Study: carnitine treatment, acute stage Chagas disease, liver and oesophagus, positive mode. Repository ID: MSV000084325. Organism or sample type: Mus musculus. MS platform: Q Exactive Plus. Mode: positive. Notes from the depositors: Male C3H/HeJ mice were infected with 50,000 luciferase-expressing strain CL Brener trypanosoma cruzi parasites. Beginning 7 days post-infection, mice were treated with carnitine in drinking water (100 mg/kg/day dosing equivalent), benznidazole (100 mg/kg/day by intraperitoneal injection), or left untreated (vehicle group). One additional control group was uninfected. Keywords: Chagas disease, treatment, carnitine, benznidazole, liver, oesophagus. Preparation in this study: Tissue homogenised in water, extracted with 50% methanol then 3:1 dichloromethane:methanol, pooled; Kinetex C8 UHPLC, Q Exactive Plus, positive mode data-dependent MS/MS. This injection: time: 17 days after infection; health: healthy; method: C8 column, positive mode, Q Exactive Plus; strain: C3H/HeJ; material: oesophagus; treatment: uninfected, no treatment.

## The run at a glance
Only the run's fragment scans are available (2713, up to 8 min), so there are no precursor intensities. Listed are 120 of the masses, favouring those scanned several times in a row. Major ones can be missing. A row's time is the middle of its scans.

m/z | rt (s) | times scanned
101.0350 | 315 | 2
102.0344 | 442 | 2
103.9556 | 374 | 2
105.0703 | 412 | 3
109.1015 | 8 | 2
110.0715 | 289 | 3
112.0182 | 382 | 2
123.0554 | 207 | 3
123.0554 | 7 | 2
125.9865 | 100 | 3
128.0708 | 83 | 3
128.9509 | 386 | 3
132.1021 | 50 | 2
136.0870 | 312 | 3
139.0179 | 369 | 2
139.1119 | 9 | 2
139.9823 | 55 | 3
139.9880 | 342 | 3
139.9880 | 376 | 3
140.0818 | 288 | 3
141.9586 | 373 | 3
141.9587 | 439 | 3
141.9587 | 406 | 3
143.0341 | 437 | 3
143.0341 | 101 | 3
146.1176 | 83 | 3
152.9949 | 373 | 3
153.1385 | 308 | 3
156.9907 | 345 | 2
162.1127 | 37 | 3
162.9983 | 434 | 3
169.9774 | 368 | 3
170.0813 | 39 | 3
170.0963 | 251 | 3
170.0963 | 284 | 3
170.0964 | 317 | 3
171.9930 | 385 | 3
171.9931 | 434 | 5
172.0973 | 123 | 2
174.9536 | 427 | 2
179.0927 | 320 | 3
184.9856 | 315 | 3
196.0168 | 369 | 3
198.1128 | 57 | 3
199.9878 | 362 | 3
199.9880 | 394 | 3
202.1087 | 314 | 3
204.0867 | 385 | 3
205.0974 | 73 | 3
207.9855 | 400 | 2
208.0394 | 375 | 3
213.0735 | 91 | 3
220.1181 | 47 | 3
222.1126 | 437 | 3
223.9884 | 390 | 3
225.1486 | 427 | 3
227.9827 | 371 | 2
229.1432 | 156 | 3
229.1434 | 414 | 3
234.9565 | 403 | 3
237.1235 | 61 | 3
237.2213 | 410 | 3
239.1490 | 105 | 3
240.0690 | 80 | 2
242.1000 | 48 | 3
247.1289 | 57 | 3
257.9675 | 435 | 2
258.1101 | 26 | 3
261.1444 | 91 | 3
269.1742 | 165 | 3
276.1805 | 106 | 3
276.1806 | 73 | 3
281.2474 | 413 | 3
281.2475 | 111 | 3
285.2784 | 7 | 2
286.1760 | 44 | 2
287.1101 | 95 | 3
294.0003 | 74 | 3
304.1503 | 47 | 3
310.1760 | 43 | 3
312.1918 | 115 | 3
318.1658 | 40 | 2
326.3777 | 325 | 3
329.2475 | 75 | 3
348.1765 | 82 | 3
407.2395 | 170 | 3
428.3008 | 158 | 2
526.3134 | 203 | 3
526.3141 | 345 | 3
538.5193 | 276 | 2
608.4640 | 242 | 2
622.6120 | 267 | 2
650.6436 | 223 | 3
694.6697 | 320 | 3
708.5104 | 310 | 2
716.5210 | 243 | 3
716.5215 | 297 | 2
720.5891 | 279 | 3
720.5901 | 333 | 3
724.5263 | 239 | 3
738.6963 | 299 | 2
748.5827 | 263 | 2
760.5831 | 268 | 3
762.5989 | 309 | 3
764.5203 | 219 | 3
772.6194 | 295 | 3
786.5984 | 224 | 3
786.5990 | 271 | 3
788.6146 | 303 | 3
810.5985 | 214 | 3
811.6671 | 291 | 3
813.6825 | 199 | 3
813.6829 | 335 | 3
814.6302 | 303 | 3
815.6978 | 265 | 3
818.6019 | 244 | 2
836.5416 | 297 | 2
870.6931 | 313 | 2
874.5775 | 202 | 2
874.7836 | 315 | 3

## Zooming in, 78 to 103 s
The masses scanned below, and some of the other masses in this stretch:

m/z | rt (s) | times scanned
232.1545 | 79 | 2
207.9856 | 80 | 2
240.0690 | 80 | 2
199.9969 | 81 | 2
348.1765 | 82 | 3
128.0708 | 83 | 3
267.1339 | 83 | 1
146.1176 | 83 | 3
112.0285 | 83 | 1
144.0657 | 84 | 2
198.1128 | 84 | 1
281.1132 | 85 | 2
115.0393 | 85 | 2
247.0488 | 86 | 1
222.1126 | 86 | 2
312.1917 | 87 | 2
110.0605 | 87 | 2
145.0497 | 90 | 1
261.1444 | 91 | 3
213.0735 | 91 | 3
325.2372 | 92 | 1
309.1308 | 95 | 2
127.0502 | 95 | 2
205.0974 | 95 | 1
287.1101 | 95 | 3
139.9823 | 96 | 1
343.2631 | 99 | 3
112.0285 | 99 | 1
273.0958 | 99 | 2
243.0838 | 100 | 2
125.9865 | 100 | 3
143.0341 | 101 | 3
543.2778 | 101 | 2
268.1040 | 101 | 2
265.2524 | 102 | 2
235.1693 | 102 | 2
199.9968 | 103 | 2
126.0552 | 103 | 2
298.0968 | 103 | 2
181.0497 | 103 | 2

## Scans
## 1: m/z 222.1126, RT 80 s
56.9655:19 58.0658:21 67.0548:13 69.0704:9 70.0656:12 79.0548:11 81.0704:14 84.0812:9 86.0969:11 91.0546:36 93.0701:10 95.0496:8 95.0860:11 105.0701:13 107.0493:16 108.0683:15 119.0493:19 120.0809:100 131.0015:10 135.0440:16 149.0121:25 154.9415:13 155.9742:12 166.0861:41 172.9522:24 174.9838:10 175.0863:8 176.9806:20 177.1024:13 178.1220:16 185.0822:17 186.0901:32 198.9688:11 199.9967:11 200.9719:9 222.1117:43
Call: C12H16NO3+; most likely C12H15NO3 as [M+H]+. No structure assigned.
Possible structures for C12H15NO3 [M+H]+ (probability):
  3-phenyl-2-(propanoylamino)propanoic acid, CCC(=O)NC(Cc1ccccc1)C(=O)O, p=0.15
  none of these, p=0.85
Assigned peaks:
  58.0658: C3H8N+
  67.0548: C5H7+
  69.0704: C5H9+
  70.0656: C4H8N+
  79.0548: C6H7+
  81.0704: C6H9+
  84.0812: C5H10N+
  86.0969: C5H12N+
  91.0546: C7H7+
  93.0701: C7H9+
  95.0496: C6H7O+
  95.0860: C7H11+
  105.0701: C8H9+
  107.0493: C7H7O+
  119.0493: C8H7O+
  120.0809: C8H10N+
  135.0440: C8H7O2+
  166.0861: C9H12NO2+
  222.1117: C12H16NO3+ precursor

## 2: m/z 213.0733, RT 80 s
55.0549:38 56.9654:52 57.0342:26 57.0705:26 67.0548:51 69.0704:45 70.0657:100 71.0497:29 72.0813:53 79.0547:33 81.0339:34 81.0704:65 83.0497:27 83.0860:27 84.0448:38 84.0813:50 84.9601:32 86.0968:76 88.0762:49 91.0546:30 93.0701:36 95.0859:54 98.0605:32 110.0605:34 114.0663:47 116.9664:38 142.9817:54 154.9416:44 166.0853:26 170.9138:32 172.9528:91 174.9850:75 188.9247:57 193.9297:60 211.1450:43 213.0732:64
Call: Small ions: 114.0663 C4H8N3O+, 110.0605 C6H8NO+, 84.0448 C4H6NO+, 83.0860 C6H11+, 83.0497 C5H7O+, 81.0704 C6H9+, 71.0497 C4H7O+, 70.0657 C4H8N+, 69.0704 C5H9+, 67.0548 C5H7+, 57.0705 C4H9+, 57.0342 C3H5O+, 55.0549 C4H7+.

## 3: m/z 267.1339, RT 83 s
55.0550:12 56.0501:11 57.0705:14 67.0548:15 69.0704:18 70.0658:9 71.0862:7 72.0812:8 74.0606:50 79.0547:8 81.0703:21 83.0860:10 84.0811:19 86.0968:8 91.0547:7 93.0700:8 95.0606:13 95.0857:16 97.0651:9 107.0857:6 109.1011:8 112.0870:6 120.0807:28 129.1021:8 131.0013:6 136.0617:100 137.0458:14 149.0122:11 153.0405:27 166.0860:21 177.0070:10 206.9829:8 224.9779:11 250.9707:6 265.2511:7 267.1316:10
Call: Ion formula probably C13H19N2O4+. This spectrum alone may not be enough to confirm it.
Possible structures for C13H18N2O4 [M+H]+ (probability):
  Cc1cc2nc(C(O)C(O)C(O)CO)[nH]c2cc1C (in silico), p=0.15
  none of these, p=0.85
Assigned peaks:
  55.0550: C4H7+
  56.0501: C3H6N+
  57.0705: C4H9+
  67.0548: C5H7+
  69.0704: C5H9+
  70.0658: C4H8N+
  71.0862: C5H11+
  72.0812: C4H10N+
  74.0606: C3H8NO+
  79.0547: C6H7+
  81.0703: C6H9+
  83.0860: C6H11+
  84.0811: C5H10N+
  86.0968: C5H12N+
  91.0547: C7H7+
  93.0700: C7H9+
  95.0606: C5H7N2+
  95.0857: C7H11+
  97.0651: C6H9O+
  107.0857: C8H11+
  109.1011: C8H13+
  120.0807: C8H10N+
  129.1021: C6H13N2O+
  136.0617: C4H10NO4+
  166.0860: C9H12NO2+
  267.1316: C13H19N2O4+ precursor

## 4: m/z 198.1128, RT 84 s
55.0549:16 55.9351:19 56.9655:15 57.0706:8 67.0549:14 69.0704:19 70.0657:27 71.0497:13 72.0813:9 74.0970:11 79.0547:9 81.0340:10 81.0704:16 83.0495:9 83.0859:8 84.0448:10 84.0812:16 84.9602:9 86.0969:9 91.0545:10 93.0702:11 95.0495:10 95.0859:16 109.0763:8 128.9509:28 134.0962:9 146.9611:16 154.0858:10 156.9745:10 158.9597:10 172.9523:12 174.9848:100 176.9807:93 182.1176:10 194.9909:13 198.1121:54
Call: Ion formula C10H16NO3+; adduct and structure open.

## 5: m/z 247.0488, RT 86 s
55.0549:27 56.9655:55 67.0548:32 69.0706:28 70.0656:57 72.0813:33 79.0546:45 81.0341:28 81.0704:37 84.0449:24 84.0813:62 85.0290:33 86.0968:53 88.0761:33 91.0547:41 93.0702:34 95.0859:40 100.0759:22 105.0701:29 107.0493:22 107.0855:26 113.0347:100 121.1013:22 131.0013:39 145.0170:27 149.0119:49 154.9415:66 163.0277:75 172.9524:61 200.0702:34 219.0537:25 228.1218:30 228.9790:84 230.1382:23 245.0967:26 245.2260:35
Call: Losses from the precursor: CO to 219.0537. Small ions: 113.0347 C4H5N2O2+, 107.0493 C7H7O+, 100.0759 C5H10NO+, 95.0859 C7H11+, 93.0702 C7H9+, 91.0547 C7H7+, 88.0761 C4H10NO+, 85.0290 C4H5O2+, 84.0813 C5H10N+, 84.0449 C4H6NO+, 81.0704 C6H9+, 81.0341 C5H5O+, 79.0546 C6H7+, 72.0813 C4H10N+, 70.0656 C4H8N+, 69.0706 C5H9+, 67.0548 C5H7+, 55.0549 C4H7+.

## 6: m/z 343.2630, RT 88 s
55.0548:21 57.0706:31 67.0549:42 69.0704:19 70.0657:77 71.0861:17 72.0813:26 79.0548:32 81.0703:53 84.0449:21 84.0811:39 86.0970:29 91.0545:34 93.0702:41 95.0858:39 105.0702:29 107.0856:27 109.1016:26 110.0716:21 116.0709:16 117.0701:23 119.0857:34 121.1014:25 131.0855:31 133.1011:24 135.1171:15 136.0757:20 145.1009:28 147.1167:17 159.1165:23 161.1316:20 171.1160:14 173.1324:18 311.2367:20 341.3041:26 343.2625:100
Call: Small ions: 173.1324 C13H17+, 159.1165 C12H15+, 147.1167 C11H15+, 145.1009 C11H13+, 135.1171 C10H15+, 133.1011 C10H13+, 131.0855 C10H11+, 121.1014 C9H13+, 119.0857 C9H11+, 117.0701 C9H9+, 116.0709 C5H10NO2+, 110.0716 C5H8N3+, 109.1016 C8H13+, 107.0856 C8H11+, 105.0702 C8H9+, 95.0858 C7H11+, 93.0702 C7H9+, 91.0545 C7H7+, 86.0970 C5H12N+, 84.0811 C5H10N+, 84.0449 C4H6NO+, 81.0703 C6H9+, 79.0548 C6H7+, 72.0813 C4H10N+, 71.0861 C5H11+, 70.0657 C4H8N+, 69.0704 C5H9+, 67.0549 C5H7+, 57.0706 C4H9+, 55.0548 C4H7+.

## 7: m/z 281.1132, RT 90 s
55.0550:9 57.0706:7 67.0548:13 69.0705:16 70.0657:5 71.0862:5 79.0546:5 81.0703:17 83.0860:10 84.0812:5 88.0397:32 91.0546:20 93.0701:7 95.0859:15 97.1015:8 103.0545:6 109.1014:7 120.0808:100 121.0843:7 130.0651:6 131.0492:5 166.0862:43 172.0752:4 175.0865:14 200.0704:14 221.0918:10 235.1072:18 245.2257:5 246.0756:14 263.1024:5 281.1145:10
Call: Formula C13H16N2O5, ion [M+H]+. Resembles Asp-Phe (C(Cc1ccccc1)(NC(=O)C(N)CC(=O)O)C(=O)O) but not peak for peak; possibly an isomer. (Organic acids and derivatives / Carboxylic acids and derivatives).
Assigned peaks:
  88.0397: C3H6NO2+
  91.0546: C7H7+
  103.0545: C8H7+
  120.0808: C8H10N+
  130.0651: C9H8N+
  131.0492: C9H7O+
  166.0862: C9H12NO2+
  172.0752: C11H10NO+
  175.0865: C10H11N2O+
  200.0704: C12H10NO2+
  221.0918: C11H13N2O3+
  235.1072: C12H15N2O3+
  246.0756: C13H12NO4+
  263.1024: C13H15N2O4+
  281.1145: C13H17N2O5+ precursor

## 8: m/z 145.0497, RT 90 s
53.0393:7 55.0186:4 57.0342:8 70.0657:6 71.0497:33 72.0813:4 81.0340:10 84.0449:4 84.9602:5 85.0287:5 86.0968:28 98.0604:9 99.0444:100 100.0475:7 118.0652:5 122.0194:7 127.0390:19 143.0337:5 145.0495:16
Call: Losses from the precursor: H2O to 127.0390, CH2O2 to 99.0444, C2H2O3 to 71.0497. Small ions: 99.0444 C5H7O2+, 85.0287 C4H5O2+, 81.0340 C5H5O+, 71.0497 C4H7O+, 57.0342 C3H5O+, 53.0393 C4H5+.

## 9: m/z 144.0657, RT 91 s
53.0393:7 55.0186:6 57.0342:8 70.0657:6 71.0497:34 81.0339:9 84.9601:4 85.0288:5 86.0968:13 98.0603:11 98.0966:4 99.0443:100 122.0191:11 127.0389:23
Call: Ion formula C6H10NO3+; adduct and structure open.
Assigned peaks:
  53.0393: C4H5+
  55.0186: C3H3O+
  57.0342: C3H5O+
  71.0497: C4H7O+
  81.0339: C5H5O+
  85.0288: C4H5O2+
  99.0443: C5H7O2+
  127.0389: C6H7O3+

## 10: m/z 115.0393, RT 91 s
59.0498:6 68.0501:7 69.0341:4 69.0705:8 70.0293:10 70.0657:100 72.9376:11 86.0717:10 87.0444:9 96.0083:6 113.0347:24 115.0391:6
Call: Small ions: 87.0444 C4H7O2+, 70.0293 C3H4NO+, 59.0498 C3H7O+.

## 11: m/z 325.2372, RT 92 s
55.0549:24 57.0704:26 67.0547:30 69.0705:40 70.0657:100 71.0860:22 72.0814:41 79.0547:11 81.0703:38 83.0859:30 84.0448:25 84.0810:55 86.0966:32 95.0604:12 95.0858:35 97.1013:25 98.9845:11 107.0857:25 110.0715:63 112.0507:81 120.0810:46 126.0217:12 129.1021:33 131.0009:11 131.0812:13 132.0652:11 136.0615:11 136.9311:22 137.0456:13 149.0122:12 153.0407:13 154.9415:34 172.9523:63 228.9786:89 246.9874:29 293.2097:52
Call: Small ions: 120.0810 C8H10N+, 112.0507 C4H6N3O+, 110.0715 C5H8N3+, 107.0857 C8H11+, 97.1013 C7H13+, 95.0858 C7H11+, 95.0604 C5H7N2+, 86.0966 C5H12N+, 84.0810 C5H10N+, 84.0448 C4H6NO+, 83.0859 C6H11+, 81.0703 C6H9+, 79.0547 C6H7+, 72.0814 C4H10N+, 71.0860 C5H11+, 70.0657 C4H8N+, 69.0705 C5H9+, 67.0547 C5H7+, 57.0704 C4H9+, 55.0549 C4H7+.

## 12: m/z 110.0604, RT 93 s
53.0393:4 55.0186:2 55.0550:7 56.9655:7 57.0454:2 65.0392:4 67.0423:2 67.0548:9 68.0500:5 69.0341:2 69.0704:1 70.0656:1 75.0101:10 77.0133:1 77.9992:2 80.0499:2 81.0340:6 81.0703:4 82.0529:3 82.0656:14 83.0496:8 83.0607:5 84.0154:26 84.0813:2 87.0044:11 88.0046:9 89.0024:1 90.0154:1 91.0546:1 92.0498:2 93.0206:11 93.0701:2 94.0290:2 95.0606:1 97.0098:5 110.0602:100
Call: Ion formula C6H8NO+; adduct and structure open. This scan alone may not settle the call.

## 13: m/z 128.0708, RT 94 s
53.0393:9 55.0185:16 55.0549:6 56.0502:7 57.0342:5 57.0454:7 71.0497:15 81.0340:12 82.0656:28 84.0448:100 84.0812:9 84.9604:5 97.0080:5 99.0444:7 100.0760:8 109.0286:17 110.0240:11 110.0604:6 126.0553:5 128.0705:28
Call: Ion formula C6H10NO2+; adduct and structure open.
Assigned peaks:
  53.0393: C4H5+
  55.0185: C3H3O+
  55.0549: C4H7+
  56.0502: C3H6N+
  57.0342: C3H5O+
  71.0497: C4H7O+
  81.0340: C5H5O+
  82.0656: C5H8N+
  84.0448: C4H6NO+
  84.0812: C5H10N+
  99.0444: C5H7O2+
  100.0760: C5H10NO+
  110.0604: C6H8NO+
  128.0705: C6H10NO2+ precursor

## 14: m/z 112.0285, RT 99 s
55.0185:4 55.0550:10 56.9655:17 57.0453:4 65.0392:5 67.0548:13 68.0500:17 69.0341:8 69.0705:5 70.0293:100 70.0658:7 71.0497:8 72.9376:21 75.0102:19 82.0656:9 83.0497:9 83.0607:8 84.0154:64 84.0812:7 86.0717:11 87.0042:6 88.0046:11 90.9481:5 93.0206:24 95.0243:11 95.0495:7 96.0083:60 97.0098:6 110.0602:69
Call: Small ions: 96.0083 C4H2NO2+, 95.0243 C4H3N2O+, 70.0293 C3H4NO+.

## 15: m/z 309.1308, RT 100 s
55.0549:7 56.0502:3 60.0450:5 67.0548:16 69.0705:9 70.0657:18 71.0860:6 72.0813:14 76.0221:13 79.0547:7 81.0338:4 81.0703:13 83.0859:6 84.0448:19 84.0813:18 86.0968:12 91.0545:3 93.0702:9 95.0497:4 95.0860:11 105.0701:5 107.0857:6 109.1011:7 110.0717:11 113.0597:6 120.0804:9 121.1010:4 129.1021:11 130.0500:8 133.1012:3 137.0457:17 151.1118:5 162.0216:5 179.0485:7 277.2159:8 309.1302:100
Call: Ion formula C12H17N6O4+; adduct and structure open. This ion alone may not settle the call.
Assigned peaks:
  55.0549: C4H7+
  56.0502: C3H6N+
  60.0450: C2H6NO+
  67.0548: C5H7+
  69.0705: C5H9+
  70.0657: C4H8N+
  71.0860: C5H11+
  72.0813: C4H10N+
  79.0547: C6H7+
  81.0338: C5H5O+
  81.0703: C6H9+
  83.0859: C6H11+
  84.0448: C4H6NO+
  84.0813: C5H10N+
  86.0968: C5H12N+
  91.0545: C7H7+
  93.0702: C7H9+
  95.0497: C6H7O+
  95.0860: C7H11+
  105.0701: C8H9+
  107.0857: C8H11+
  109.1011: C8H13+
  110.0717: C5H8N3+
  113.0597: C6H9O2+
  120.0804: C8H10N+
  129.1021: C6H13N2O+
  130.0500: C5H8NO3+
  137.0457: C5H5N4O+
  309.1302: C12H17N6O4+ precursor

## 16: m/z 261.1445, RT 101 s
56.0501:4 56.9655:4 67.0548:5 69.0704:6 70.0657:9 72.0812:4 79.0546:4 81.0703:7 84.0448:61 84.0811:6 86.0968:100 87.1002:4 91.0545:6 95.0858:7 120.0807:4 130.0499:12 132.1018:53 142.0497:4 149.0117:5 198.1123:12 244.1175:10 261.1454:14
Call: Level 3: C11H20N2O5 | [M+H]+ | gamma-Glutamylleucine or isomer | C(=O)(O)C(CC(C)C)NC(=O)CCC(N)C(=O)O. Compound class: Organic acids and derivatives > Carboxylic acids and derivatives.
Assigned peaks:
  56.0501: C3H6N+
  84.0448: C4H6NO+
  86.0968: C5H12N+
  130.0499: C5H8NO3+
  132.1018: C6H14NO2+
  142.0497: C6H8NO3+
  198.1123: C10H16NO3+
  244.1175: C11H18NO5+
  261.1454: C11H21N2O5+ precursor

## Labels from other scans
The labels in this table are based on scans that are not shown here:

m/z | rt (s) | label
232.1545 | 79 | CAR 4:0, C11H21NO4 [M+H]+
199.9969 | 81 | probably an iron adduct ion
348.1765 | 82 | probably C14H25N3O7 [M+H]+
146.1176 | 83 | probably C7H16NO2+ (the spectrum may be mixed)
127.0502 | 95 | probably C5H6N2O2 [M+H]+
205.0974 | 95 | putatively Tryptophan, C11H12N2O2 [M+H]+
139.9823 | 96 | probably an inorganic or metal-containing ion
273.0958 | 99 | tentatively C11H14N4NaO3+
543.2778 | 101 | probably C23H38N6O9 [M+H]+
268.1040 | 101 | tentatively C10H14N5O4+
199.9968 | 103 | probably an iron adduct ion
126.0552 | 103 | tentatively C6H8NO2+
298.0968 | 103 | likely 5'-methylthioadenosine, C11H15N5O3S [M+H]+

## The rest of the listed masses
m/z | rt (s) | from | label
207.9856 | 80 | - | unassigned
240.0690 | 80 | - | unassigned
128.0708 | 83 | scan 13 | C6H10NO2+
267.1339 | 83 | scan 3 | tentatively C13H19N2O4+
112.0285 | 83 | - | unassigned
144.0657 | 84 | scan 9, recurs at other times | C6H10NO3+ (perhaps background, or a peak's tail)
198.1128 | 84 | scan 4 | probably C10H16NO3+
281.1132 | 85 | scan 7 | tentatively Asp-Phe or an isomer, C13H16N2O5 [M+H]+
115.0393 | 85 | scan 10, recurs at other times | unassigned (perhaps background, or a peak's tail)
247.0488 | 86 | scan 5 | unassigned
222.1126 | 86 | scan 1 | probably C12H15NO3 [M+H]+
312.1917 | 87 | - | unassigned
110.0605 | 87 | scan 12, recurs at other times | probably C6H8NO+ (perhaps background, or a peak's tail)
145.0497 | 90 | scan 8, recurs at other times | unassigned (perhaps background, or a peak's tail)
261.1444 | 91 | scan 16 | tentatively gamma-Glutamylleucine or an isomer, C11H20N2O5 [M+H]+
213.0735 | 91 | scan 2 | unassigned
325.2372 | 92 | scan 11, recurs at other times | unassigned (perhaps background, or a peak's tail)
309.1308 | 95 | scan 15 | probably C12H17N6O4+
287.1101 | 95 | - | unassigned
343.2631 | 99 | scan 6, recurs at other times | unassigned (perhaps background, or a peak's tail)
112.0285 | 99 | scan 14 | unassigned
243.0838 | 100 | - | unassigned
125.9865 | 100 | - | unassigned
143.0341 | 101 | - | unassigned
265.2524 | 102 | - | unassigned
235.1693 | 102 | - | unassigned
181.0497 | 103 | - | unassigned